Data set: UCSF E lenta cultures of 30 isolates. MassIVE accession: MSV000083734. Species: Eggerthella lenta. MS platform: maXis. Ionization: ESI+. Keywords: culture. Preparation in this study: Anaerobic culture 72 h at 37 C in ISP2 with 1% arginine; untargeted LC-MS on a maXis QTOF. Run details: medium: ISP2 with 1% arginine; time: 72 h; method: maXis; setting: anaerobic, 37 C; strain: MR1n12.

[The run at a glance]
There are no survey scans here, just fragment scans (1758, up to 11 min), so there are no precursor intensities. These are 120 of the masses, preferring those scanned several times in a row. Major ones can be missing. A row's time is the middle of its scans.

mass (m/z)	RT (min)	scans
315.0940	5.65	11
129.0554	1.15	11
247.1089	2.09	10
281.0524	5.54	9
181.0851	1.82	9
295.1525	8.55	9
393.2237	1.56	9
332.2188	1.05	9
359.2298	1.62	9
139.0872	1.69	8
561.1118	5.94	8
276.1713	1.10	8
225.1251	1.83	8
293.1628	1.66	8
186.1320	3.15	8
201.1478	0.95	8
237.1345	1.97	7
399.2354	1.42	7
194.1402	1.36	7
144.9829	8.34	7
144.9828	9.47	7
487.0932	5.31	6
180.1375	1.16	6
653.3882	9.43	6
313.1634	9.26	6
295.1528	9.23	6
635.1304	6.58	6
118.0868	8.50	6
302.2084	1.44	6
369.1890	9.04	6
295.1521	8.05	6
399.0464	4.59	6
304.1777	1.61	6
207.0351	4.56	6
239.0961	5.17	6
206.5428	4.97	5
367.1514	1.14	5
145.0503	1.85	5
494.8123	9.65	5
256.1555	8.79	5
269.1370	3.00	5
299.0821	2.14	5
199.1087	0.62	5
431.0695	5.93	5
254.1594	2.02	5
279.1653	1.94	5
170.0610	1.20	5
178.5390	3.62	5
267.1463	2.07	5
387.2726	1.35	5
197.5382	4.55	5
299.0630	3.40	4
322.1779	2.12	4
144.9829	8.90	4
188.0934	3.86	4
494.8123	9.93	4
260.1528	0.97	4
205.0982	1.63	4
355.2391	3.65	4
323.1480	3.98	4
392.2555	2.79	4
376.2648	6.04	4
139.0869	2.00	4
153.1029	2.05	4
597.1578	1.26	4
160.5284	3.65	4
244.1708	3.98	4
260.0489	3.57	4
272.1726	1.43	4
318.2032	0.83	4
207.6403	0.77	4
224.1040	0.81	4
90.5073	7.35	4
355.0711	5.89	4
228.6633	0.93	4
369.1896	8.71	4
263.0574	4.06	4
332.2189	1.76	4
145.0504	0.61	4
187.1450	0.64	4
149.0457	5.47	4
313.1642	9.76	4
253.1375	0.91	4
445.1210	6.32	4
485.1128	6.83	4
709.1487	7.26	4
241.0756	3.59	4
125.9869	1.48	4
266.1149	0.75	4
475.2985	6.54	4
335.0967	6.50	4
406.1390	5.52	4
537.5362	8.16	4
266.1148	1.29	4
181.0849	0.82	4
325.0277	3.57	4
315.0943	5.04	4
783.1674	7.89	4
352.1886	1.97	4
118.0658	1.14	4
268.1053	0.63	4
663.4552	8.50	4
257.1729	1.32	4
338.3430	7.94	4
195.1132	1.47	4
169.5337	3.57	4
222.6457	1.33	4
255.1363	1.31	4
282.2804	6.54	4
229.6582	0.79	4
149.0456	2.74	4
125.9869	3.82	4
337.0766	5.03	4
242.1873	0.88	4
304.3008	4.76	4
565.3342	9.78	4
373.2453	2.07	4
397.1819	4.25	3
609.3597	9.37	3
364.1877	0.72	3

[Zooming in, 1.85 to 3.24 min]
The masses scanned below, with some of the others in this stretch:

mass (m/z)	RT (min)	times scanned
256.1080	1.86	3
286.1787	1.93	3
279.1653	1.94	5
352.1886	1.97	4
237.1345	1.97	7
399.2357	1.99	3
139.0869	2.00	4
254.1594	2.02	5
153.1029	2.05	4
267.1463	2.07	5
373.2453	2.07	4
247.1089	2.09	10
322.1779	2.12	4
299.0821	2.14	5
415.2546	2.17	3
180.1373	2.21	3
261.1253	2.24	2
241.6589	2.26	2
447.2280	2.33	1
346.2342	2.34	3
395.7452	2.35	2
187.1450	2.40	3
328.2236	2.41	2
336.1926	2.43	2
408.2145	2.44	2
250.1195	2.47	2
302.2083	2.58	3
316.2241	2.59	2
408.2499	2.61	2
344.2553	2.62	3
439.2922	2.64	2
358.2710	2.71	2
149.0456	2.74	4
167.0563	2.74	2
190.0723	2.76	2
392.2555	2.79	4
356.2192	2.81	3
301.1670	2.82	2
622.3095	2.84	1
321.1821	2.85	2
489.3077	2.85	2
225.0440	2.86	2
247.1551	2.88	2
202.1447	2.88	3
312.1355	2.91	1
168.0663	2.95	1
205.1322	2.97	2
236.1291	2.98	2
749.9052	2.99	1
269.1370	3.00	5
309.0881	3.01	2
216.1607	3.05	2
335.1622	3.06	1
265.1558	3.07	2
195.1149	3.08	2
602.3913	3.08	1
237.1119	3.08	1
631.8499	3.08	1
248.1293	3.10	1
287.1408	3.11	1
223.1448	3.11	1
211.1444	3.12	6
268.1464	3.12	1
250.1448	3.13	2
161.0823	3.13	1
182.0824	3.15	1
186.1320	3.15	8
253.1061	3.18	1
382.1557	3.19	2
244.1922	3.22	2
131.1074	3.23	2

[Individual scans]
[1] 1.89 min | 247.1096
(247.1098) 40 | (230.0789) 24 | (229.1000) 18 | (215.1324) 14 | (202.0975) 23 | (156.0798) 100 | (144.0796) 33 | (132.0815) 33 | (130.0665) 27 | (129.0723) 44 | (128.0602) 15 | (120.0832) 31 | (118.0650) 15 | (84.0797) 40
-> Composition C13H15N2O3+; not identified further. A better scan would help confirm this.

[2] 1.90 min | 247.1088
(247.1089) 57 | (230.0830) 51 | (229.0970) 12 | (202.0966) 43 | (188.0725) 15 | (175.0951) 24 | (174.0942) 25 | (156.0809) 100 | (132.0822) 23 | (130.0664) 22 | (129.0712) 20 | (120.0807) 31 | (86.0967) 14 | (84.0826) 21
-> Tentative composition C13H15N2O3+.

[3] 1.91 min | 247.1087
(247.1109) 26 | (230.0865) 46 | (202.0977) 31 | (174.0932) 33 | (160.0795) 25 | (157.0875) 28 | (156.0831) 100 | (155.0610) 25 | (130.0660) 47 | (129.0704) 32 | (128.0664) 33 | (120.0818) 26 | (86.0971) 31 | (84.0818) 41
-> Tentative composition C13H15N2O3+.

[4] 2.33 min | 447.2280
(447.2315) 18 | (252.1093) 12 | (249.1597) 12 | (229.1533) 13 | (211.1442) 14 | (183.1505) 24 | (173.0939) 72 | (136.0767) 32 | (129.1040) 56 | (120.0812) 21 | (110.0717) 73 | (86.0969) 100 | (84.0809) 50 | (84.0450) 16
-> Low-mass fragments fit 136.0767 C8H10NO+, 120.0812 C8H10N+, 86.0969 C5H12N+, 84.0809 C5H10N+, 84.0450 C4H6NO+.

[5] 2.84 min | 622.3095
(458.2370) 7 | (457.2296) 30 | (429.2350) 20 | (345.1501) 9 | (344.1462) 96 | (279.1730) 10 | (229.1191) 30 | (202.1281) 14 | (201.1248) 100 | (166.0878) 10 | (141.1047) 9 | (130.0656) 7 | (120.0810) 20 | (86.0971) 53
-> Ion C29H44N5O10+, likely [M+H]+ of C29H43N5O10; structure open. Confidence 0.99.
Fragment ions: 458.2370 = C22H36NO9+; 457.2296 = C20H33N4O8+; 429.2350 = C19H33N4O7+; 344.1462 = C14H22N3O7+; 229.1191 = C10H17N2O4+; 201.1248 = C9H17N2O3+; 130.0656 = C9H8N+; 120.0810 = C8H10N+; 86.0971 = C5H12N+

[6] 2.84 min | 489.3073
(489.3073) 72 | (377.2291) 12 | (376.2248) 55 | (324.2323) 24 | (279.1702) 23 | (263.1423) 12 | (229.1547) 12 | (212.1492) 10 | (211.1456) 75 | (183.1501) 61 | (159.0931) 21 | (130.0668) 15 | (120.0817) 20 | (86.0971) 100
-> Ion C26H41N4O5+, likely [M+H]+ of C26H40N4O5; structure open. Confidence 0.92. Likely class: Polypeptides.
Fragment ions: 489.3073 = C26H41N4O5+ (precursor); 376.2248 = C20H30N3O4+; 324.2323 = C22H30NO+; 279.1702 = C15H23N2O3+; 229.1547 = C11H21N2O3+; 211.1456 = C11H19N2O2+; 183.1501 = C10H19N2O+; 120.0817 = C8H10N+; 86.0971 = C5H12N+

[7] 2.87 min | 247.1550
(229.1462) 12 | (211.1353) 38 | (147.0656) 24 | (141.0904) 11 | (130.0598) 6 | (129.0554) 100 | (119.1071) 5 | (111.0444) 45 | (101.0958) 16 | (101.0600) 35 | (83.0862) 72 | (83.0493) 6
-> Ion C12H23O5+, likely [M+H]+ of C12H22O5; structure open. Confidence 0.98.
Candidates for C12H22O5 [M+H]+, with the chance of each: 0.06 6-(6-hydroxyhexoxy)-6-oxohexanoic acid, O=C(O)CCCCC(=O)OCCCCCCO (in silico); 0.06 6-(3-hydroxyhexoxy)-6-oxohexanoic acid, CCCC(O)CCOC(=O)CCCCC(=O)O; 0.04 6-(4-hydroxyhexoxy)-6-oxohexanoic acid, CCC(O)CCCOC(=O)CCCCC(=O)O; 0.04 6-(2-hydroxyhexoxy)-6-oxohexanoic acid, CCCCC(O)COC(=O)CCCCC(=O)O; 0.80 other
Fragment ions: 147.0656 = C6H11O4+; 141.0904 = C8H13O2+; 129.0554 = C6H9O3+; 119.1071 = C6H15O2+; 111.0444 = C6H7O2+; 101.0958 = C6H13O+; 101.0600 = C5H9O2+; 83.0862 = C6H11+; 83.0493 = C5H7O+

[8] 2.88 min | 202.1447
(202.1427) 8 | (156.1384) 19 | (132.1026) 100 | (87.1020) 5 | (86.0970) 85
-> Ion C10H20NO3+, likely [M+H]+ of C10H19NO3; structure open. Confidence 0.98. Likely class: Carboxylic acids and derivatives.
Fragment ions: 202.1427 = C10H20NO3+ (precursor); 156.1384 = C9H18NO+ (loss of CH2O2); 132.1026 = C6H14NO2+ (loss of C4H6O); 86.0970 = C5H12N+

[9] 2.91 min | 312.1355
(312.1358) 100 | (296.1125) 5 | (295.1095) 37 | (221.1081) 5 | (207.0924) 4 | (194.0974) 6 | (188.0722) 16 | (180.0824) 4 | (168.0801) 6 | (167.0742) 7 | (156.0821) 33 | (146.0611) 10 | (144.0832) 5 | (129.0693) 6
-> Composition C17H18N3O3+; not identified further. Confidence 0.99.
Fragment ions: 312.1358 = C17H18N3O3+ (precursor); 295.1095 = C17H15N2O3+ (loss of NH3); 221.1081 = C15H13N2+ (loss of C2H5NO3); 207.0924 = C14H11N2+; 194.0974 = C14H12N+; 168.0801 = C12H10N+; 167.0742 = C12H9N+•; 156.0821 = C11H10N+; 146.0611 = C9H8NO+; 129.0693 = C10H9+

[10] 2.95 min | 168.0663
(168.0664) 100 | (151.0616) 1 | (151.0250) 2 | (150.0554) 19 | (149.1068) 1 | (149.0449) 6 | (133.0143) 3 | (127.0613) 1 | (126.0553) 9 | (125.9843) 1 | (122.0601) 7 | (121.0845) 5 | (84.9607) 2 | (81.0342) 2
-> Ion C8H10NO3+, likely [M+H]+ of C8H9NO3; structure open. Confidence 0.96.
Fragment ions: 168.0664 = C8H10NO3+ (precursor); 150.0554 = C8H8NO2+ (loss of H2O); 126.0553 = C6H8NO2+ (loss of C2H2O); 122.0601 = C7H8NO+ (loss of CH2O2); 81.0342 = C5H5O+ (loss of C3H5NO2)

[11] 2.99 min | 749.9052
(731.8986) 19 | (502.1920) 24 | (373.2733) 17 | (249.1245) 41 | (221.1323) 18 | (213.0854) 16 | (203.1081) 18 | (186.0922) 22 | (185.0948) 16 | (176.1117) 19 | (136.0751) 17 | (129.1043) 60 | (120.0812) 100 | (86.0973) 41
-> Low-mass fragments fit 120.0812 C8H10N+, 86.0973 C5H12N+.

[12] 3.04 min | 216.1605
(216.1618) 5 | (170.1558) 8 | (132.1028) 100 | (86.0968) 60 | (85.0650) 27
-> Ion C11H22NO3+, likely [M+H]+ of C11H21NO3; structure open. Confidence 0.99. Likely class: Carboxylic acids and derivatives.
Candidates for C11H21NO3 [M+H]+, with the chance of each: 0.05 4-methyl-2-(3-methylbutanoylamino)pentanoic acid, CC(C)CC(=O)NC(CC(C)C)C(=O)O (in silico); 0.05 4-methyl-2-(2-methylbutanoylamino)pentanoic acid, CCC(C)C(=O)NC(CC(C)C)C(=O)O; 0.90 other
Fragment ions: 216.1618 = C11H22NO3+ (precursor); 132.1028 = C6H14NO2+ (loss of C5H8O); 86.0968 = C5H12N+; 85.0650 = C5H9O+

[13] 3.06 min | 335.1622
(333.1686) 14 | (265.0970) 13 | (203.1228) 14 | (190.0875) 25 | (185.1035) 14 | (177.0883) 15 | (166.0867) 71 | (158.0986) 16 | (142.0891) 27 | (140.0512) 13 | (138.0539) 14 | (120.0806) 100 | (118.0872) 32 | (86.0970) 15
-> Tentative composition C17H23N2O5+. A better scan would help confirm this.

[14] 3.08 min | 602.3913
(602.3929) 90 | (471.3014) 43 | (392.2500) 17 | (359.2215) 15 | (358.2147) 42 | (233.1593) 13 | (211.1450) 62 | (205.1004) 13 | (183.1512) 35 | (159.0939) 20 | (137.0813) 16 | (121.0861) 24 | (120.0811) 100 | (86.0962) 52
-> Tentative composition C32H52N5O6+. Confidence 0.83.
Candidates for C32H51N5O6 [M+H]+, with the chance of each: 0.08 CCC(C)C(NC(=O)C(NC(=O)C(Cc1ccccc1)NC(=O)C(CC(C)C)NC(=O)C1CCCN1)C(C)CC)C(=O)O (in silico); 0.06 CC(C)CC(N)C(=O)NC(CC(C)C)C(=O)N1CCCC1C(=O)NC(Cc1ccccc1)C(=O)NC(CC(C)C)C(=O)O; 0.03 CCC(C)C(NC(=O)C1CCCN1C(=O)C(N)CC(C)C)C(=O)NC(Cc1ccccc1)C(=O)NC(CC(C)C)C(=O)O (in silico); 0.83 other
Fragment ions: 602.3929 = C32H52N5O6+ (precursor); 471.3014 = C31H39N2O2+; 392.2500 = C16H34N5O6+; 359.2215 = C22H31O4+; 211.1450 = C11H19N2O2+; 205.1004 = C16H13+; 137.0813 = C5H13O4+; 120.0811 = C8H10N+; 86.0962 = C5H12N+

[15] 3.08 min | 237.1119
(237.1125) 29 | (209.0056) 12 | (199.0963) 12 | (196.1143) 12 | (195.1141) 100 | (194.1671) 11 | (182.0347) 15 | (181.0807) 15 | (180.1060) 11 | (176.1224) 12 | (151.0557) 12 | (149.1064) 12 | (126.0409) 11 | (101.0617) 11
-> Tentative composition C11H18NaO4+. A better scan would help confirm this. Some main peaks are unassigned, so the spectrum may be mixed.

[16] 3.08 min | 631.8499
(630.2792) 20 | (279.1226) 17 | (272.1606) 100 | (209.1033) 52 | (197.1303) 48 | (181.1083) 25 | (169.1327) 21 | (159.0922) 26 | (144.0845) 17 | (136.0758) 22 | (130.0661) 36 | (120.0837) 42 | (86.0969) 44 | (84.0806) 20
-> Low-mass fragments fit 159.0922 C10H11N2+, 130.0661 C9H8N+, 86.0969 C5H12N+, 84.0806 C5H10N+.

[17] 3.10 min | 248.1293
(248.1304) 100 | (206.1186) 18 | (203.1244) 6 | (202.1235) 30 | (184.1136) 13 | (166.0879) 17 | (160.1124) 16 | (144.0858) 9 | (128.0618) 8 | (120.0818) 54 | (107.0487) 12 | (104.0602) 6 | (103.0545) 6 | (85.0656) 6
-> Ion C14H18NO3+, likely [M+H]+ of C14H17NO3; structure open. Confidence 0.92. Likely class: Carboxylic acids and derivatives.
Candidates for C14H17NO3 [M+H]+, with the chance of each: 0.13 2-(3-methylbut-2-enoylamino)-3-phenylpropanoic acid, CC(C)=CC(=O)NC(Cc1ccccc1)C(=O)O; 0.10 2-(4-oxopent-2-en-2-ylamino)-3-phenylpropanoic acid, CC(=O)C=C(C)NC(Cc1ccccc1)C(=O)O; 0.77 other
Fragment ions: 248.1304 = C14H18NO3+ (precursor); 206.1186 = C12H16NO2+ (loss of C2H2O); 202.1235 = C13H16NO+ (loss of CH2O2); 184.1136 = C13H14N+ (loss of CH2O2 + H2O); 160.1124 = C11H14N+ (loss of C3H4O3); 128.0618 = C10H8+•; 120.0818 = C8H10N+; 107.0487 = C7H7O+; 103.0545 = C8H7+; 85.0656 = C5H9O+

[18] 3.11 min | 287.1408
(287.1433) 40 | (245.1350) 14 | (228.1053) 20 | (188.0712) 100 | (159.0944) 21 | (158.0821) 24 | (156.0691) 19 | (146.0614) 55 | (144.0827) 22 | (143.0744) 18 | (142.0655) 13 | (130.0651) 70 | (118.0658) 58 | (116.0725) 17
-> Ion C16H19N2O3+, likely [M+H]+ of C16H18N2O3; structure open. Confidence 0.90. Likely class: Carboxylic acids and derivatives.
Candidates for C16H18N2O3 [M+H]+, with the chance of each: 0.20 3-(1H-indol-3-yl)-2-(pent-4-enoylamino)propanoic acid, C=CCCC(=O)NC(Cc1c[nH]c2ccccc12)C(=O)O; 0.17 CC(=O)C=C(C)NC(Cc1c[nH]c2ccccc12)C(=O)O; 0.63 other
Fragment ions: 188.0712 = C11H10NO2+ (loss of C5H9NO); 158.0821 = C7H12NO3+; 156.0691 = C10H8N2+•; 142.0655 = C10H8N+; 130.0651 = C9H8N+; 118.0658 = C8H8N+

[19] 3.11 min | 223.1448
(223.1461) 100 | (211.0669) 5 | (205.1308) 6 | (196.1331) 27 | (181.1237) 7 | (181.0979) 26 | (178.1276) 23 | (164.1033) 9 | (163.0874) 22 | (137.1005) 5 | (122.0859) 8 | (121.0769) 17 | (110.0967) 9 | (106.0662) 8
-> Tentative composition C12H19N2O2+.

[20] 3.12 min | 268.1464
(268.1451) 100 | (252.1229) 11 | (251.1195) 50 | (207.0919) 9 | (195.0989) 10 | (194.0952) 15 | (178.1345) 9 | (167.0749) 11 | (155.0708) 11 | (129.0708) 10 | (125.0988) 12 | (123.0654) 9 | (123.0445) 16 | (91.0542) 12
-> Composition C16H18N3O+; not identified further. A better scan would help confirm this.

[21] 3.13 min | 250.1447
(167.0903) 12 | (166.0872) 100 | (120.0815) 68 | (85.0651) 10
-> Composition C14H20NO3+; not identified further. A better scan would help confirm this. Confidence 0.97.
Fragment ions: 166.0872 = C9H12NO2+ (loss of C5H8O); 120.0815 = C8H10N+; 85.0651 = C5H9O+

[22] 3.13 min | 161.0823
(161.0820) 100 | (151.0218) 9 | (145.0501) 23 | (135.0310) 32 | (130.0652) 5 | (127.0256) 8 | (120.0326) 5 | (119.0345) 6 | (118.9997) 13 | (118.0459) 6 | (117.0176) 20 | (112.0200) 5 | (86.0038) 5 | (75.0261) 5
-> Mass differences fit C3H6 to 119.0345. Low-mass fragments fit 130.0652 C9H8N+.

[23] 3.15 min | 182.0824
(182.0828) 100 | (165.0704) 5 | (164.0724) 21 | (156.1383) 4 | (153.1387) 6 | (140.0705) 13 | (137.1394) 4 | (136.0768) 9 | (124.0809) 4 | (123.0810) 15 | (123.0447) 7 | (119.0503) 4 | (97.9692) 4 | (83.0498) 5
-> Tentative composition C9H12NO3+.

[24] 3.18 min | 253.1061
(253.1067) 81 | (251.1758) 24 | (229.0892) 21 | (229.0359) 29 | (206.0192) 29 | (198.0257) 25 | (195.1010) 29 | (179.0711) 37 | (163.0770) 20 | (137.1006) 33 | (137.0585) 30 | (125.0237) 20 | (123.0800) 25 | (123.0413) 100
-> Unknown.

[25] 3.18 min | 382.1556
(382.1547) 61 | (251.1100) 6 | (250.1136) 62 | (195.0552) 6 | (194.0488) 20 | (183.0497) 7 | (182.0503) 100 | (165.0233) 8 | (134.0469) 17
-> Likely CSc1nc(NCC=C(C)C)c2ncn(C3OC(CO)C(O)C3O)c2n1 (C16H23N5O4S, [M+H]+). Confidence 0.75. Likely class: Purine nucleosides.
Candidates for C16H23N5O4S [M+H]+, with the chance of each: 0.75 CSc1nc(NCC=C(C)C)c2ncn(C3OC(CO)C(O)C3O)c2n1; 0.25 other
Fragment ions: 382.1547 = C16H24N5O4S+ (precursor); 250.1136 = C11H16N5S+ (*n1cnc2c(NCC=C(C)C)nc(SC)nc21); 182.0503 = C6H8N5S+; 165.0233 = C6H5N4S+; 134.0469 = C5H4N5+

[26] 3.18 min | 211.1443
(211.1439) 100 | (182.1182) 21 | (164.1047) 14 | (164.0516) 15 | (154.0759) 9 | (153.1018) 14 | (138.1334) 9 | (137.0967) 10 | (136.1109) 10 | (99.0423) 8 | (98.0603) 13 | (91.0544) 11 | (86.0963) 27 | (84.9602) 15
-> Tentative composition C11H19N2O2+.

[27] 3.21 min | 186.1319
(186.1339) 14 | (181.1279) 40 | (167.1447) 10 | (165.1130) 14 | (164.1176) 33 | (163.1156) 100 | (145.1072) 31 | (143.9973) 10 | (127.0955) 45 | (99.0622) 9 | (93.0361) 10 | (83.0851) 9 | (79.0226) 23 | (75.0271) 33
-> Low-mass fragments fit 83.0851 C6H11+.

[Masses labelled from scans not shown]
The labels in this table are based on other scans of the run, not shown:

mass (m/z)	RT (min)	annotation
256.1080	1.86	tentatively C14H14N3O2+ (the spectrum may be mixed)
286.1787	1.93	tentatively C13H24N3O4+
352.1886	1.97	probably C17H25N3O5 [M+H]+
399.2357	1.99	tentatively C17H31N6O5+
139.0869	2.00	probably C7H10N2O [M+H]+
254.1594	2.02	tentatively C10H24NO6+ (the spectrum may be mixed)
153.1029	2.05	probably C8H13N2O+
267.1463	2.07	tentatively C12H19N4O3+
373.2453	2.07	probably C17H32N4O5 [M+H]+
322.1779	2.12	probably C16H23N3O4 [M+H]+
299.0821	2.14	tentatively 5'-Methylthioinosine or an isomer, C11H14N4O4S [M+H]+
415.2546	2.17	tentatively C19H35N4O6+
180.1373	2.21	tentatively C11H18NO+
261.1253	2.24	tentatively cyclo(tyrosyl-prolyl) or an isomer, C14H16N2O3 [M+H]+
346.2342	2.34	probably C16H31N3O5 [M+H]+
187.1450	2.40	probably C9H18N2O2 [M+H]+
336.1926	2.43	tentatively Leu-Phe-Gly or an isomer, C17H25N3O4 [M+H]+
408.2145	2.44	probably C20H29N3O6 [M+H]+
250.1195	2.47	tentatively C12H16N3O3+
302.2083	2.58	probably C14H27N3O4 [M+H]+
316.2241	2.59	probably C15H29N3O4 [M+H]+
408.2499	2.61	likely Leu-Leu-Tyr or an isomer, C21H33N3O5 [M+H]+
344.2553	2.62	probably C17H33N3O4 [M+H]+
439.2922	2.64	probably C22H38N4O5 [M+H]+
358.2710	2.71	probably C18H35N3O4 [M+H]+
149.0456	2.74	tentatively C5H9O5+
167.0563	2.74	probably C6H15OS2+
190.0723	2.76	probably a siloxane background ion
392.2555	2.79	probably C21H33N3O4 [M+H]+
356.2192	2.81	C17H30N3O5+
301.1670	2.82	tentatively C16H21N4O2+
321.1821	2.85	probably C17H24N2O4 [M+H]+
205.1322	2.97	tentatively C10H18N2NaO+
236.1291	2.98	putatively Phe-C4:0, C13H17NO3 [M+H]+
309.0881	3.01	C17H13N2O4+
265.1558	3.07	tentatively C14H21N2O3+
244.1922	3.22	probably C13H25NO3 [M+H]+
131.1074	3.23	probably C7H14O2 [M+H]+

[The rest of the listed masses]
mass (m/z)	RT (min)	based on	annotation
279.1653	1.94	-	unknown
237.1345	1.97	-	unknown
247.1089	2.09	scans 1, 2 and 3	probably C13H15N2O3+
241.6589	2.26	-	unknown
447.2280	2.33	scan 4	unknown
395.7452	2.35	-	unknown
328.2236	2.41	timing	probably [M+H-H2O]+ of the molecule that gives 346.2342 (C16H31N3O5)
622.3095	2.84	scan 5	probably C29H43N5O10 [M+H]+
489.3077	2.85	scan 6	probably C26H40N4O5 [M+H]+
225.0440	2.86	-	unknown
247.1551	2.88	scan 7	probably C12H22O5 [M+H]+
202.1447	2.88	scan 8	probably C10H19NO3 [M+H]+
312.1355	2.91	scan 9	C17H18N3O3+
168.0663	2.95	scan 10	probably C8H9NO3 [M+H]+
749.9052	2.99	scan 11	unknown
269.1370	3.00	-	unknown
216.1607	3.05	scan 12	probably C11H21NO3 [M+H]+
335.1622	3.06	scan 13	tentatively C17H23N2O5+
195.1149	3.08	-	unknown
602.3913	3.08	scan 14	tentatively C32H52N5O6+
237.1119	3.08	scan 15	tentatively C11H18NaO4+ (the spectrum may be mixed)
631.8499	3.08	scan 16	unknown
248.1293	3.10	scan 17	probably C14H17NO3 [M+H]+
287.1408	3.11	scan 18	probably C16H18N2O3 [M+H]+
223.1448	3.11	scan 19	tentatively C12H19N2O2+
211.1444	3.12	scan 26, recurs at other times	tentatively C11H19N2O2+ (perhaps background, or a peak's tail)
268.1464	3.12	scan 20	probably C16H18N3O+
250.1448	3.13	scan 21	probably C14H20NO3+
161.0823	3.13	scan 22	unknown
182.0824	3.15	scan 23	tentatively C9H12NO3+
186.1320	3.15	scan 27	unknown
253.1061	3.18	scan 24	unknown
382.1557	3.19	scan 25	likely CSc1nc(NCC=C(C)C)c2ncn(C3OC(CO)C(O)C3O)c2n1, C16H23N5O4S [M+H]+

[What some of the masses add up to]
- At 2.34 min, 2 masses probably come from one molecule, C16H31N3O5: 346.2342 [M+H]+ and 328.2236 [M+H-H2O]+.